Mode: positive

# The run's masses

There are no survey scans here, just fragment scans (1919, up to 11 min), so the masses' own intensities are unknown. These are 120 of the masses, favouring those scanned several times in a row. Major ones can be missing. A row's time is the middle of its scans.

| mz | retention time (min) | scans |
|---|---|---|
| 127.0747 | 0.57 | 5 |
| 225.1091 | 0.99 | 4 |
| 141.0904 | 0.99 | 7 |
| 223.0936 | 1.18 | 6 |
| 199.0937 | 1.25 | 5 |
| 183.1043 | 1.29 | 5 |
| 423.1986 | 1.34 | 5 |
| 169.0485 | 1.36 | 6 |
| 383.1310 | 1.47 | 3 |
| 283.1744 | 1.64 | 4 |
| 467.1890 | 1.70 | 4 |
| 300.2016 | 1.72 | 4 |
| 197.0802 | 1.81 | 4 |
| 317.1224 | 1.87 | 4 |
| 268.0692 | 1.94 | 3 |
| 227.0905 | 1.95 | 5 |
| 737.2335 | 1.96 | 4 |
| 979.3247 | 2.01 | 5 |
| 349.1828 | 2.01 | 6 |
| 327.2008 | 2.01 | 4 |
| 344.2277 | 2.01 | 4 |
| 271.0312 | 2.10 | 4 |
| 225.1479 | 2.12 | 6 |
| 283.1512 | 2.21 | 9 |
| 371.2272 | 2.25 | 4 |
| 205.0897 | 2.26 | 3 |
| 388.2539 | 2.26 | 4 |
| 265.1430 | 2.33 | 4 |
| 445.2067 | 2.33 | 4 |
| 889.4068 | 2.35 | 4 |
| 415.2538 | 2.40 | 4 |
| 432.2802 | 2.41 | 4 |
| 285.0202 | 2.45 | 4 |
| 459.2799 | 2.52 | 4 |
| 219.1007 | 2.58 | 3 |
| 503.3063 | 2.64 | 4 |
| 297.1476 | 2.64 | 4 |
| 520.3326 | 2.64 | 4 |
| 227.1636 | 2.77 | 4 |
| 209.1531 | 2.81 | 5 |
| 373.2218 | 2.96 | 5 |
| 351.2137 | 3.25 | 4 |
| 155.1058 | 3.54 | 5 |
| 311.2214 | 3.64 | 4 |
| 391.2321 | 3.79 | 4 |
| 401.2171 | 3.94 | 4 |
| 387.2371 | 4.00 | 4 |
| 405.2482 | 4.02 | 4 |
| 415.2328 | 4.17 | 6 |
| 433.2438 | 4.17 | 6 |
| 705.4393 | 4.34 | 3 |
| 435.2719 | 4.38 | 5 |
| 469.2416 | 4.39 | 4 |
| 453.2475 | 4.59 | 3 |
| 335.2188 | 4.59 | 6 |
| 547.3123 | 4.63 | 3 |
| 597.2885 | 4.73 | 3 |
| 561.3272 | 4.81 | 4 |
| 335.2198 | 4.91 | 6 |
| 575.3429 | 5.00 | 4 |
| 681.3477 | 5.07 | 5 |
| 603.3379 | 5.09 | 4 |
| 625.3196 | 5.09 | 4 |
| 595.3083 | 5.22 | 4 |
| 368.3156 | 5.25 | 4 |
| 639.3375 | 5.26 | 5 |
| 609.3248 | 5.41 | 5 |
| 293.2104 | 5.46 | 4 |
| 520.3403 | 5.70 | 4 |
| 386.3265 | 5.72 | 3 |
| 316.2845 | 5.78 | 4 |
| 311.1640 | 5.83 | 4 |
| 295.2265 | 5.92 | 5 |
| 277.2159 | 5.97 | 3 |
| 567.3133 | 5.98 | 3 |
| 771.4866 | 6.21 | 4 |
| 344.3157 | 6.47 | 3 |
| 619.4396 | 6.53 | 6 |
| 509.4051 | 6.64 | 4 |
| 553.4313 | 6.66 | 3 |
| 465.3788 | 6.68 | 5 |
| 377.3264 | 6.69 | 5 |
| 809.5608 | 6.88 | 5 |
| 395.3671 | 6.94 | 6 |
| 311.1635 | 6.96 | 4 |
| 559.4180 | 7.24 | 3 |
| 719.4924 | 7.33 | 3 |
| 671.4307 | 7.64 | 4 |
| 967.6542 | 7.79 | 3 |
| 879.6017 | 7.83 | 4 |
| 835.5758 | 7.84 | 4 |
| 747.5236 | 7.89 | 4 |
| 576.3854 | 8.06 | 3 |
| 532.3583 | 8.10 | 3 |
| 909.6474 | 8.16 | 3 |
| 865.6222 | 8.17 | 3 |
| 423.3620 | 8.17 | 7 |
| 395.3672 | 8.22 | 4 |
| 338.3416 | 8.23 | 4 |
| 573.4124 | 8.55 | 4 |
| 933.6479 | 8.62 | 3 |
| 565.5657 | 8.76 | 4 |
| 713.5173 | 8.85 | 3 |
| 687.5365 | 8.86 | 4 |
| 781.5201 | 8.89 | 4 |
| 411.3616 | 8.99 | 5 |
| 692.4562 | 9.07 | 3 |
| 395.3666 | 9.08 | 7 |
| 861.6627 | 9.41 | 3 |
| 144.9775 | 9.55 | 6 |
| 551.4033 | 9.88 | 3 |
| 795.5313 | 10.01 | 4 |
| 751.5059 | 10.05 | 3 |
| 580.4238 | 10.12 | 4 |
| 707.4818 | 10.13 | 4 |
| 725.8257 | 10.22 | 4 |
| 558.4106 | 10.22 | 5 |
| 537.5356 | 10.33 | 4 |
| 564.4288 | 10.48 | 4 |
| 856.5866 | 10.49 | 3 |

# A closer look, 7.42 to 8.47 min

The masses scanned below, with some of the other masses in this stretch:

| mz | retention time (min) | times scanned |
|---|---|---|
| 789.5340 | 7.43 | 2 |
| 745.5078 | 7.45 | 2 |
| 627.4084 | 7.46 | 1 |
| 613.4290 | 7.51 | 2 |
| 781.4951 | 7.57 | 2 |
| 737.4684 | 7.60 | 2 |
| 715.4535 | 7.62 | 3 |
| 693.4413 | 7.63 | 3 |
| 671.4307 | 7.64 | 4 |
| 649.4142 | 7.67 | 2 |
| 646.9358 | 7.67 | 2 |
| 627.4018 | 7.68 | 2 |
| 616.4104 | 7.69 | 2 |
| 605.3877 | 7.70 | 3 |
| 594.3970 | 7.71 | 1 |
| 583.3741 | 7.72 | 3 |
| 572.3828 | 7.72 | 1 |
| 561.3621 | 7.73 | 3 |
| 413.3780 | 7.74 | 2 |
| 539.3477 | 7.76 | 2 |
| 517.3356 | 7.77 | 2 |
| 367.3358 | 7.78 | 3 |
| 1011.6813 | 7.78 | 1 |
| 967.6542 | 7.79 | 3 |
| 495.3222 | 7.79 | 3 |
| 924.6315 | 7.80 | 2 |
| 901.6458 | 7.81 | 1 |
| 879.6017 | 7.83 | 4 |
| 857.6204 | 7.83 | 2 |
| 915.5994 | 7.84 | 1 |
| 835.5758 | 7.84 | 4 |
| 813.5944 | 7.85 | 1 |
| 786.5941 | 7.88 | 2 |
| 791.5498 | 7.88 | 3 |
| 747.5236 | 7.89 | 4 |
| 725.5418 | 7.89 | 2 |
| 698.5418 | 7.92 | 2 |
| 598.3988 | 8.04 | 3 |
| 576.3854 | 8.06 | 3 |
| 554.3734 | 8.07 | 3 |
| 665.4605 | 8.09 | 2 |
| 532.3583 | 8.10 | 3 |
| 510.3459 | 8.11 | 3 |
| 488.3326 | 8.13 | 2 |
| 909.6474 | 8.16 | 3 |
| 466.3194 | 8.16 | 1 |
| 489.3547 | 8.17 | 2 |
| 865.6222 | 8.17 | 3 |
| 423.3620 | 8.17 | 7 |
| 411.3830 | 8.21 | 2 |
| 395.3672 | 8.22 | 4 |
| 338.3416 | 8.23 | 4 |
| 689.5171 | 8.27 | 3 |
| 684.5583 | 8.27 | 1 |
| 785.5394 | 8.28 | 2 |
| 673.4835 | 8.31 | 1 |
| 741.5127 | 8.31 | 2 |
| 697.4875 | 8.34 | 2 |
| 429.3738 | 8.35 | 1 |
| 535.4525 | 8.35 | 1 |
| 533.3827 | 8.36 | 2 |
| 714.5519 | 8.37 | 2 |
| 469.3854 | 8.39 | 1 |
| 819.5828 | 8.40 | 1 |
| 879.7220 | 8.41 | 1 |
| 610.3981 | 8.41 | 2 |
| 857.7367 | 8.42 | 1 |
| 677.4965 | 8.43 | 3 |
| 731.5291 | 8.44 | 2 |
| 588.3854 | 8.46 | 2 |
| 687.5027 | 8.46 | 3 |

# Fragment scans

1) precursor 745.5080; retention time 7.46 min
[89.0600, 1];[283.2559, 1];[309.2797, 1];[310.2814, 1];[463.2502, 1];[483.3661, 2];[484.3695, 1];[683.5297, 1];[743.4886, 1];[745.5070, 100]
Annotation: Ion C38H74NaO12+, likely [M+Na]+ of C38H74O12; structure open. Class: Fatty Acyls. This scan alone may not settle the call.
Ranked candidates for C38H74O12 [M+Na]+: CCCCCCCCC=CCCCCCCCC(=O)OCCOCCOCCOCCOCCOCCOCCOCCOCCOCCO (in silico), p=0.17; not listed, p=0.83
Fragment ions: 89.0600 C4H9O2+; 483.3661 C28H51O6+; 745.5070 precursor

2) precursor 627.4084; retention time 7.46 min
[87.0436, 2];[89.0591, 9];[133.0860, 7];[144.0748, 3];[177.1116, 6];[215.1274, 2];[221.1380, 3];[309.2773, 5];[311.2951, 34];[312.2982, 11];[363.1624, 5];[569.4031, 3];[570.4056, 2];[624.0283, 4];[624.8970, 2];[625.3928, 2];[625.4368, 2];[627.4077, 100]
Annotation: Tentative composition C32H60NaO10+. This scan alone may not settle the call.

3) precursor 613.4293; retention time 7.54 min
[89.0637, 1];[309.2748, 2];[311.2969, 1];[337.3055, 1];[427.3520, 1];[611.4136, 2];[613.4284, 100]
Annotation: Tentative composition C32H62NaO9+. This scan alone may not settle the call.

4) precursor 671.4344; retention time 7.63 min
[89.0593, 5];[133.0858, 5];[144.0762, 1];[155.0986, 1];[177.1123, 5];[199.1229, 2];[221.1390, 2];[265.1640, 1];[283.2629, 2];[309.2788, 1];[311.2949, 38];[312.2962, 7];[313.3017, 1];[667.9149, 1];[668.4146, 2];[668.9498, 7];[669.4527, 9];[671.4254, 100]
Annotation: By mass alone: 133.0858 C6H13O3+, 89.0593 C4H9O2+.

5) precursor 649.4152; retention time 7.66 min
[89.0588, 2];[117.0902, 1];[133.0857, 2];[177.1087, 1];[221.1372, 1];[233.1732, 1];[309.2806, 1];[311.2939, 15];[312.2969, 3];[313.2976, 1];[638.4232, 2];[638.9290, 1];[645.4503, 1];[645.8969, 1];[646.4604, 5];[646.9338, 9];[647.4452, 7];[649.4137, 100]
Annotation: By mass alone: 133.0857 C6H13O3+, 89.0588 C4H9O2+. Commonly read as 133.0857 (polyethylene glycol unit), though other structures fit.

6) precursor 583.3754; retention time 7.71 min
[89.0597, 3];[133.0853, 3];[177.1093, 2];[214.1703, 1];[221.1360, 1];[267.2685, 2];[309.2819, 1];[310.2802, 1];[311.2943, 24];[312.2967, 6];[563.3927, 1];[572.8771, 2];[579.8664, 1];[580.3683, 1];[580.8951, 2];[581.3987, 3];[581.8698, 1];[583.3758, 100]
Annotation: By mass alone: 133.0853 C6H13O3+, 89.0597 C4H9O2+.

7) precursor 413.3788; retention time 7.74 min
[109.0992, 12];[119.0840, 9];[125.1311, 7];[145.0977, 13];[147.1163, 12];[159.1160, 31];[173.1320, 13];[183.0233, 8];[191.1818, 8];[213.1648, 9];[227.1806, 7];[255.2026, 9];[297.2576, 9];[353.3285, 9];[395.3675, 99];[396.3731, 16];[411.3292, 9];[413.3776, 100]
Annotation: Ion formula C29H49O+; adduct and structure open. This scan alone may not settle the call.

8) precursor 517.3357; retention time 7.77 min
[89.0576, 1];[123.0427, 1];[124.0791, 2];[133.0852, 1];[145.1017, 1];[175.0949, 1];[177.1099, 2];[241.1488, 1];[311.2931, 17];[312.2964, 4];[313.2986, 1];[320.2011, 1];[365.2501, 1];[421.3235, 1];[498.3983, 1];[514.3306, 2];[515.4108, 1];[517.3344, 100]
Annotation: Tentative composition C27H49O9+. This scan alone may not settle the call.
Fragment ions: 123.0427 C7H7O2+; 133.0852 C6H13O3+; 175.0949 C8H15O4+; 311.2931 C20H39O2+; 365.2501 C18H37O7+; 517.3344 precursor

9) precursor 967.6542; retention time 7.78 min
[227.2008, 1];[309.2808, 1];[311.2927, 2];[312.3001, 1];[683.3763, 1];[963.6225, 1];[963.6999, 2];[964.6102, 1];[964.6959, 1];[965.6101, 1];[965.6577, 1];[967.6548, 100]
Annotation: Tentative composition C48H96NaO17+. This ion alone may not settle the call.

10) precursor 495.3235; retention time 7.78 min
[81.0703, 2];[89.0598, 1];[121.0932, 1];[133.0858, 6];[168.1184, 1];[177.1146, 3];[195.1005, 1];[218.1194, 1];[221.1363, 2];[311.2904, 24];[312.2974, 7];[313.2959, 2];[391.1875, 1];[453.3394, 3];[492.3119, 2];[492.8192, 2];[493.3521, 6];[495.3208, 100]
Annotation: By mass alone: 133.0858 C6H13O3+, 81.0703 C6H9+. Commonly read as 133.0858 (polyethylene glycol unit), though other structures fit.

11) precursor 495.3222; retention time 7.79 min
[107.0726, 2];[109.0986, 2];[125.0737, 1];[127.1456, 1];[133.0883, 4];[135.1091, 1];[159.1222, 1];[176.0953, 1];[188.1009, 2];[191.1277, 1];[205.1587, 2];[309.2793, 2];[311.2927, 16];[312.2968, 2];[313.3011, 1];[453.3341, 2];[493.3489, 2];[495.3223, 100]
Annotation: Unassigned.

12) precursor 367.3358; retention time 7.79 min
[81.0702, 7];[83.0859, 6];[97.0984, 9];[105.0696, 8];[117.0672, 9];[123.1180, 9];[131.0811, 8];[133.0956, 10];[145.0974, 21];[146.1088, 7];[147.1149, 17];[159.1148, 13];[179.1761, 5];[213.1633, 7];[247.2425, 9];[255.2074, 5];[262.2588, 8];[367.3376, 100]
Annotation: By mass alone: 131.0811 C5H11N2O2+, 105.0696 C8H9+, 83.0859 C6H11+, 81.0702 C6H9+.

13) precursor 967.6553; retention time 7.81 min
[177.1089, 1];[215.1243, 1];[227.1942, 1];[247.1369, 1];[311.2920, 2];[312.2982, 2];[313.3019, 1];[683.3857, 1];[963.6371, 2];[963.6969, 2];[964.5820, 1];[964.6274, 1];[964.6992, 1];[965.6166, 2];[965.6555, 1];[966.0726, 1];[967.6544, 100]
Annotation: Tentative composition C48H96NaO17+. This ion alone may not settle the call.

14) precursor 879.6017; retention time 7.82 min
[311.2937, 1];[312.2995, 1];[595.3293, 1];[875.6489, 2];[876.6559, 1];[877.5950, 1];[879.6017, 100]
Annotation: Tentative composition C44H88NaO15+. This ion alone may not settle the call.
Fragment ions: 311.2937 C20H39O2+; 595.3293 C26H52NaO13+

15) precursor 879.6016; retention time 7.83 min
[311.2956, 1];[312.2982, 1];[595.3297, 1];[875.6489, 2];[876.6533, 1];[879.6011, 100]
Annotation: Tentative composition C44H88NaO15+. This ion alone may not settle the call.

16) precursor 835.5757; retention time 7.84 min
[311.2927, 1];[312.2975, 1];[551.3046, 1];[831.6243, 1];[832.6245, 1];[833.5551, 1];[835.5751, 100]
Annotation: Tentative composition C42H84NaO14+. This ion alone may not settle the call.

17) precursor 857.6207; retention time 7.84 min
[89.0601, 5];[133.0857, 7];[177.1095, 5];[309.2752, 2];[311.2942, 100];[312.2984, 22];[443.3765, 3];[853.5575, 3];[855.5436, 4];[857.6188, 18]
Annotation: Tentative composition C44H89O15+. This ion alone may not settle the call.
Fragment ions: 89.0601 C4H9O2+; 133.0857 C6H13O3+; 311.2942 C20H39O2+; 857.6188 precursor

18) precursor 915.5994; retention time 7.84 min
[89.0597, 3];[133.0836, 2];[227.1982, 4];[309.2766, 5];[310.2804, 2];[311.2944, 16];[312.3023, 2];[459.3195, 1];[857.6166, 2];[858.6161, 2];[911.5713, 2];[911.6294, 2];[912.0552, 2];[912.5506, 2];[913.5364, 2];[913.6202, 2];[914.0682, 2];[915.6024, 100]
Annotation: By mass alone: 89.0597 C4H9O2+. Commonly read as 89.0597 (polyethylene glycol unit), though other structures fit.

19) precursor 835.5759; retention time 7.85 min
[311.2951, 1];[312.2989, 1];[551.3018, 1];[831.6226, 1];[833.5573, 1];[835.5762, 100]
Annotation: Tentative composition C42H84NaO14+. This ion alone may not settle the call.

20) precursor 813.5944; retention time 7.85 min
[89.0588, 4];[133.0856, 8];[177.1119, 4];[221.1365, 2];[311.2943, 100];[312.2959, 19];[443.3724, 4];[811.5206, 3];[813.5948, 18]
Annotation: Tentatively CCCCCCCCCCCCCCCCCC(=O)OCCOCCOCCOCCOCCOCCOCCOCCOCCOCCOCCOCCO or a related isomer (C42H84O14, [M+H]+). Class: Fatty Acyls.
Fragment ions: 89.0588 C4H9O2+; 133.0856 C6H13O3+; 177.1119 C8H17O4+; 311.2943 C20H39O2+; 813.5948 precursor

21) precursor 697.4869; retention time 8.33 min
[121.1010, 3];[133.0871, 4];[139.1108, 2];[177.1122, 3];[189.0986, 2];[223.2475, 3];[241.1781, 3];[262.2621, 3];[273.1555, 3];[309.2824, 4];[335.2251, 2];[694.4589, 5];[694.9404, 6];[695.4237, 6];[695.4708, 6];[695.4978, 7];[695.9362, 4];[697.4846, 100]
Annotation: By mass alone: 121.1010 C9H13+.

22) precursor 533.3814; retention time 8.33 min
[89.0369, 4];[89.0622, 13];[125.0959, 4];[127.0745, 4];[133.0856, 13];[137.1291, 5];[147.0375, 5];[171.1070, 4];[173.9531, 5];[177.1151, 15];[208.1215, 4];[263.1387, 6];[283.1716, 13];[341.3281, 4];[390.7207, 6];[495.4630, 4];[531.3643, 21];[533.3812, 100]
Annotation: Tentative composition C32H53O6+. This scan alone may not settle the call.

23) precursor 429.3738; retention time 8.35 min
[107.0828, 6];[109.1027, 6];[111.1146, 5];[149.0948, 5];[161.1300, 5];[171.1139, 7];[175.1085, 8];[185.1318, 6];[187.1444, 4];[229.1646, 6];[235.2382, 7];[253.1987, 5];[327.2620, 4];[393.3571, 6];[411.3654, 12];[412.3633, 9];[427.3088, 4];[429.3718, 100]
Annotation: Ion formula C29H49O2+; adduct and structure open. This scan alone may not settle the call.

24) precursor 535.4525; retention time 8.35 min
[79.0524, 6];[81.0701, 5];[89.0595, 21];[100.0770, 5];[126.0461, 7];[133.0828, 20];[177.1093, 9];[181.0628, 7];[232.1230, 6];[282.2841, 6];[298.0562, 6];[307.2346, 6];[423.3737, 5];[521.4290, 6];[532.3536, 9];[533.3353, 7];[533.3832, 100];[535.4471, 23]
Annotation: Tentative composition C30H63O7+. This scan alone may not settle the call. Some main peaks are unassigned, so the spectrum may be mixed.

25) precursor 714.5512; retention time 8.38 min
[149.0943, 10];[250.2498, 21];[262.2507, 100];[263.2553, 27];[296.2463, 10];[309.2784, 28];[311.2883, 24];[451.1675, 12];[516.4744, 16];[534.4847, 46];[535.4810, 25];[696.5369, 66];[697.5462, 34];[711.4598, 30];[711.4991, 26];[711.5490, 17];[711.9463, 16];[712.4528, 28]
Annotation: Probably HexCer 34:2;O3, C40H75NO9, as [M+H]+.
Fragment ions: 262.2507 C18H32N+; 309.2784 C20H37O2+; 516.4744 C34H62NO2+; 534.4847 C34H64NO3+; 696.5369 C40H74NO8+ (H2O lost); 697.5462 C40H75NO8+•

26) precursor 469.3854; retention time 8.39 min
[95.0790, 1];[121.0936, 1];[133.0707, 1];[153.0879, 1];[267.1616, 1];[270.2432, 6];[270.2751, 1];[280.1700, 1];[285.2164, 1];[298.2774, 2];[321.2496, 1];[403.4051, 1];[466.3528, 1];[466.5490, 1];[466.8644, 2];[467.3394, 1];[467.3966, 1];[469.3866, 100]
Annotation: Tentative composition C26H54NaO5+. This ion alone may not settle the call.

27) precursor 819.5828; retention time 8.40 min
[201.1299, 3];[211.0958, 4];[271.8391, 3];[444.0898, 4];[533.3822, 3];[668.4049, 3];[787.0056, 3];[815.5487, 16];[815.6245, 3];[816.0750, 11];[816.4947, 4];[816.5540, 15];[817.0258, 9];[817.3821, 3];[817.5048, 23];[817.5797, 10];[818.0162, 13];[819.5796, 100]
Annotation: Tentative composition C46H85NaO8P+. This ion alone may not settle the call.

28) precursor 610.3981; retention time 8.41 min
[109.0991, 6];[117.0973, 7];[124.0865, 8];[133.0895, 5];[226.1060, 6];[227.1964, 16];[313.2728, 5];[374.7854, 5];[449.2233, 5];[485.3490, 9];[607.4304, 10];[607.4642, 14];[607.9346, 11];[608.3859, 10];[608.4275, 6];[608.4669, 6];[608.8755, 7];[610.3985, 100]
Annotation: Unknown.

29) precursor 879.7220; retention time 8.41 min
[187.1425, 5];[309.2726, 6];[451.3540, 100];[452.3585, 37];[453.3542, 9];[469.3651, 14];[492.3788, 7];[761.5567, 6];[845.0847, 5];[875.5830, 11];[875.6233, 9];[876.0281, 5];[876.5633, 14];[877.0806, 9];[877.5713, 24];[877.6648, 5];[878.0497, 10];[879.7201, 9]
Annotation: Tentative composition C58H96NaO4+. This scan alone may not settle the call.

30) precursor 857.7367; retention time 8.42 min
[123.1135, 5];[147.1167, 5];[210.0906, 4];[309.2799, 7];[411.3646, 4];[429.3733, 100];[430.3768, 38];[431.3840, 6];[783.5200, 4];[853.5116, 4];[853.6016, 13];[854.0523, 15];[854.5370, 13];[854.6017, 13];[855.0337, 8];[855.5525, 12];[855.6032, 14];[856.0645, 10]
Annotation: Tentative composition C58H97O4+. This scan alone may not settle the call.

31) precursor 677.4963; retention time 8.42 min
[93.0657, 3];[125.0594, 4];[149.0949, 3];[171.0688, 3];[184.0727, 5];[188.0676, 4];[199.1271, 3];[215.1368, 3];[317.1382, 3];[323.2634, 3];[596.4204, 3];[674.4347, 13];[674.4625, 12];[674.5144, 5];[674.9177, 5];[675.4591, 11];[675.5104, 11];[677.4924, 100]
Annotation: By mass alone: 125.0594 C7H9O2+.

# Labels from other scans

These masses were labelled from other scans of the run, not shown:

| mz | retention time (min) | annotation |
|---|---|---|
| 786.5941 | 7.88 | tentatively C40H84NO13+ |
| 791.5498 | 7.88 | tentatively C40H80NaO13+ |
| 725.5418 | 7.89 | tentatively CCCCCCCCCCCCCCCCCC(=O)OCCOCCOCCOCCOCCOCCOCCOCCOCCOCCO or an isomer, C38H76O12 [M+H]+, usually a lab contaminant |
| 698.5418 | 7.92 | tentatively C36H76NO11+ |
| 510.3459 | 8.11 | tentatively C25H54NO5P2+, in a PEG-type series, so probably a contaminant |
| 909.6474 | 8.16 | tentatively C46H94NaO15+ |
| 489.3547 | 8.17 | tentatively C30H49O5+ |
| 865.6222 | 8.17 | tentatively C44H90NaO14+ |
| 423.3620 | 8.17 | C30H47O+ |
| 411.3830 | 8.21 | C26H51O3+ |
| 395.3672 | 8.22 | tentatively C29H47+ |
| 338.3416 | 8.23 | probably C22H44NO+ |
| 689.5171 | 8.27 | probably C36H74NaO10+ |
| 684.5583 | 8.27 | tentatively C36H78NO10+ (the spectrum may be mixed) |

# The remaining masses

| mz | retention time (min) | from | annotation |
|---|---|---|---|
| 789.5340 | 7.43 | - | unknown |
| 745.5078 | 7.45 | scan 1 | probably C38H74O12 [M+Na]+ |
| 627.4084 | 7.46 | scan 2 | tentatively C32H60NaO10+ |
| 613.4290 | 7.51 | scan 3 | tentatively C32H62NaO9+ |
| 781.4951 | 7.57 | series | likely a PEG-type polymer or detergent, one of a series 44.026 Da apart in neutral mass |
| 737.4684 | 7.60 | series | likely a PEG-type polymer or detergent, one of a series 44.026 Da apart in neutral mass |
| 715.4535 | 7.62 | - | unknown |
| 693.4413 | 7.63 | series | likely a PEG-type polymer or detergent, one of a series 44.026 Da apart in neutral mass |
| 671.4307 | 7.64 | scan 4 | unknown |
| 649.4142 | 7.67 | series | likely a PEG-type polymer or detergent, one of a series 44.026 Da apart in neutral mass |
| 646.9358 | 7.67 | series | likely a PEG-type polymer or detergent, one of a series 44.026 Da apart in neutral mass |
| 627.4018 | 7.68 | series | likely a PEG-type polymer or detergent, one of a series 44.026 Da apart in neutral mass |
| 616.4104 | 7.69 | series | likely a PEG-type polymer or detergent, one of a series 44.026 Da apart in neutral mass |
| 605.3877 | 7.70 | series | likely a PEG-type polymer or detergent, one of a series 44.026 Da apart in neutral mass |
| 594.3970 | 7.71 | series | likely a PEG-type polymer or detergent, one of a series 44.026 Da apart in neutral mass |
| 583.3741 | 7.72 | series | likely a PEG-type polymer or detergent, one of a series 44.026 Da apart in neutral mass |
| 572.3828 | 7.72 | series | likely a PEG-type polymer or detergent, one of a series 44.026 Da apart in neutral mass |
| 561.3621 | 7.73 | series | likely a PEG-type polymer or detergent, one of a series 44.026 Da apart in neutral mass |
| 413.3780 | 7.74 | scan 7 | probably C29H49O+ |
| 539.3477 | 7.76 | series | likely a PEG-type polymer or detergent, one of a series 44.026 Da apart in neutral mass |
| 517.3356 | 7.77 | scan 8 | tentatively C27H49O9+, in a PEG-type series, so probably a contaminant |
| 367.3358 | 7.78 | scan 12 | unknown |
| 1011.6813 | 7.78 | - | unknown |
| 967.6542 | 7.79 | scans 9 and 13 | tentatively C48H96NaO17+ |
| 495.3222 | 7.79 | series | likely a PEG-type polymer or detergent, one of a series 44.026 Da apart in neutral mass |
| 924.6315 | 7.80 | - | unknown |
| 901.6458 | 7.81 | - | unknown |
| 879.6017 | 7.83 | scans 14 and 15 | tentatively C44H88NaO15+ |
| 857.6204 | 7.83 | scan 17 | tentatively C44H89O15+ |
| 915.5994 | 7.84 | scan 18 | unknown |
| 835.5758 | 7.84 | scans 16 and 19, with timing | probably [M+Na]+ of the molecule that gives 813.5944 (C42H84O14), usually a lab contaminant |
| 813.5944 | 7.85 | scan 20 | tentatively CCCCCCCCCCCCCCCCCC(=O)OCCOCCOCCOCCOCCOCCOCCOCCOCCOCCOCCOCCO or an isomer, C42H84O14 [M+H]+, usually a lab contaminant |
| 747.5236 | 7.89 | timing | probably [M+Na]+ of the molecule that gives 725.5418 (C38H76O12), usually a lab contaminant |
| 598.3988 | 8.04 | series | likely a PEG-type polymer or detergent, one of a series 44.026 Da apart in neutral mass |
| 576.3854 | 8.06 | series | likely a PEG-type polymer or detergent, one of a series 44.026 Da apart in neutral mass |
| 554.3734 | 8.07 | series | likely a PEG-type polymer or detergent, one of a series 44.026 Da apart in neutral mass |
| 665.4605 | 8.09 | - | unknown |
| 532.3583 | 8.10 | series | likely a PEG-type polymer or detergent, one of a series 44.026 Da apart in neutral mass |
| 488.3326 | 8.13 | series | likely a PEG-type polymer or detergent, one of a series 44.026 Da apart in neutral mass |
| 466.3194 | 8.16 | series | likely a PEG-type polymer or detergent, one of a series 44.026 Da apart in neutral mass |
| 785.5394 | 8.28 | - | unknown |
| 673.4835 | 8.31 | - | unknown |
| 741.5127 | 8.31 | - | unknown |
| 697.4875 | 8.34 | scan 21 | unknown |
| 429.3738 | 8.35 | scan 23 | probably C29H49O2+ |
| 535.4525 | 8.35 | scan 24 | tentatively C30H63O7+ (the spectrum may be mixed) |
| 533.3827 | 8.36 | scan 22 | tentatively C32H53O6+ |
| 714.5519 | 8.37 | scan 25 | likely HexCer 34:2;O3, C40H75NO9 [M+H]+ |
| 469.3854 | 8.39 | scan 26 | tentatively C26H54NaO5+ |
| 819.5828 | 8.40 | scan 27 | tentatively C46H85NaO8P+ |
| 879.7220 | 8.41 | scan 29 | tentatively C58H96NaO4+ |
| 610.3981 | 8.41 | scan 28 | unknown |
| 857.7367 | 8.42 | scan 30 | tentatively C58H97O4+ |
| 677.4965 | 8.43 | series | likely a PEG-type polymer or detergent, one of a series 44.026 Da apart in neutral mass |
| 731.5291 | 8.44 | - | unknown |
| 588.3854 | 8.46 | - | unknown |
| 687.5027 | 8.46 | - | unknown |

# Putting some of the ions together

- At 7.85 min, 2 masses probably come from one molecule, tentatively CCCCCCCCCCCCCCCCCC(=O)OCCOCCOCCOCCOCCOCCOCCOCCOCCOCCOCCOCCO or an isomer (C42H84O14), usually a lab contaminant: 813.5944 [M+H]+ and 835.5758 [M+Na]+.
- At 7.89 min, 2 masses probably come from one molecule, tentatively CCCCCCCCCCCCCCCCCC(=O)OCCOCCOCCOCCOCCOCCOCCOCCOCCOCCO or an isomer (C38H76O12), usually a lab contaminant: 725.5418 [M+H]+ and 747.5236 [M+Na]+.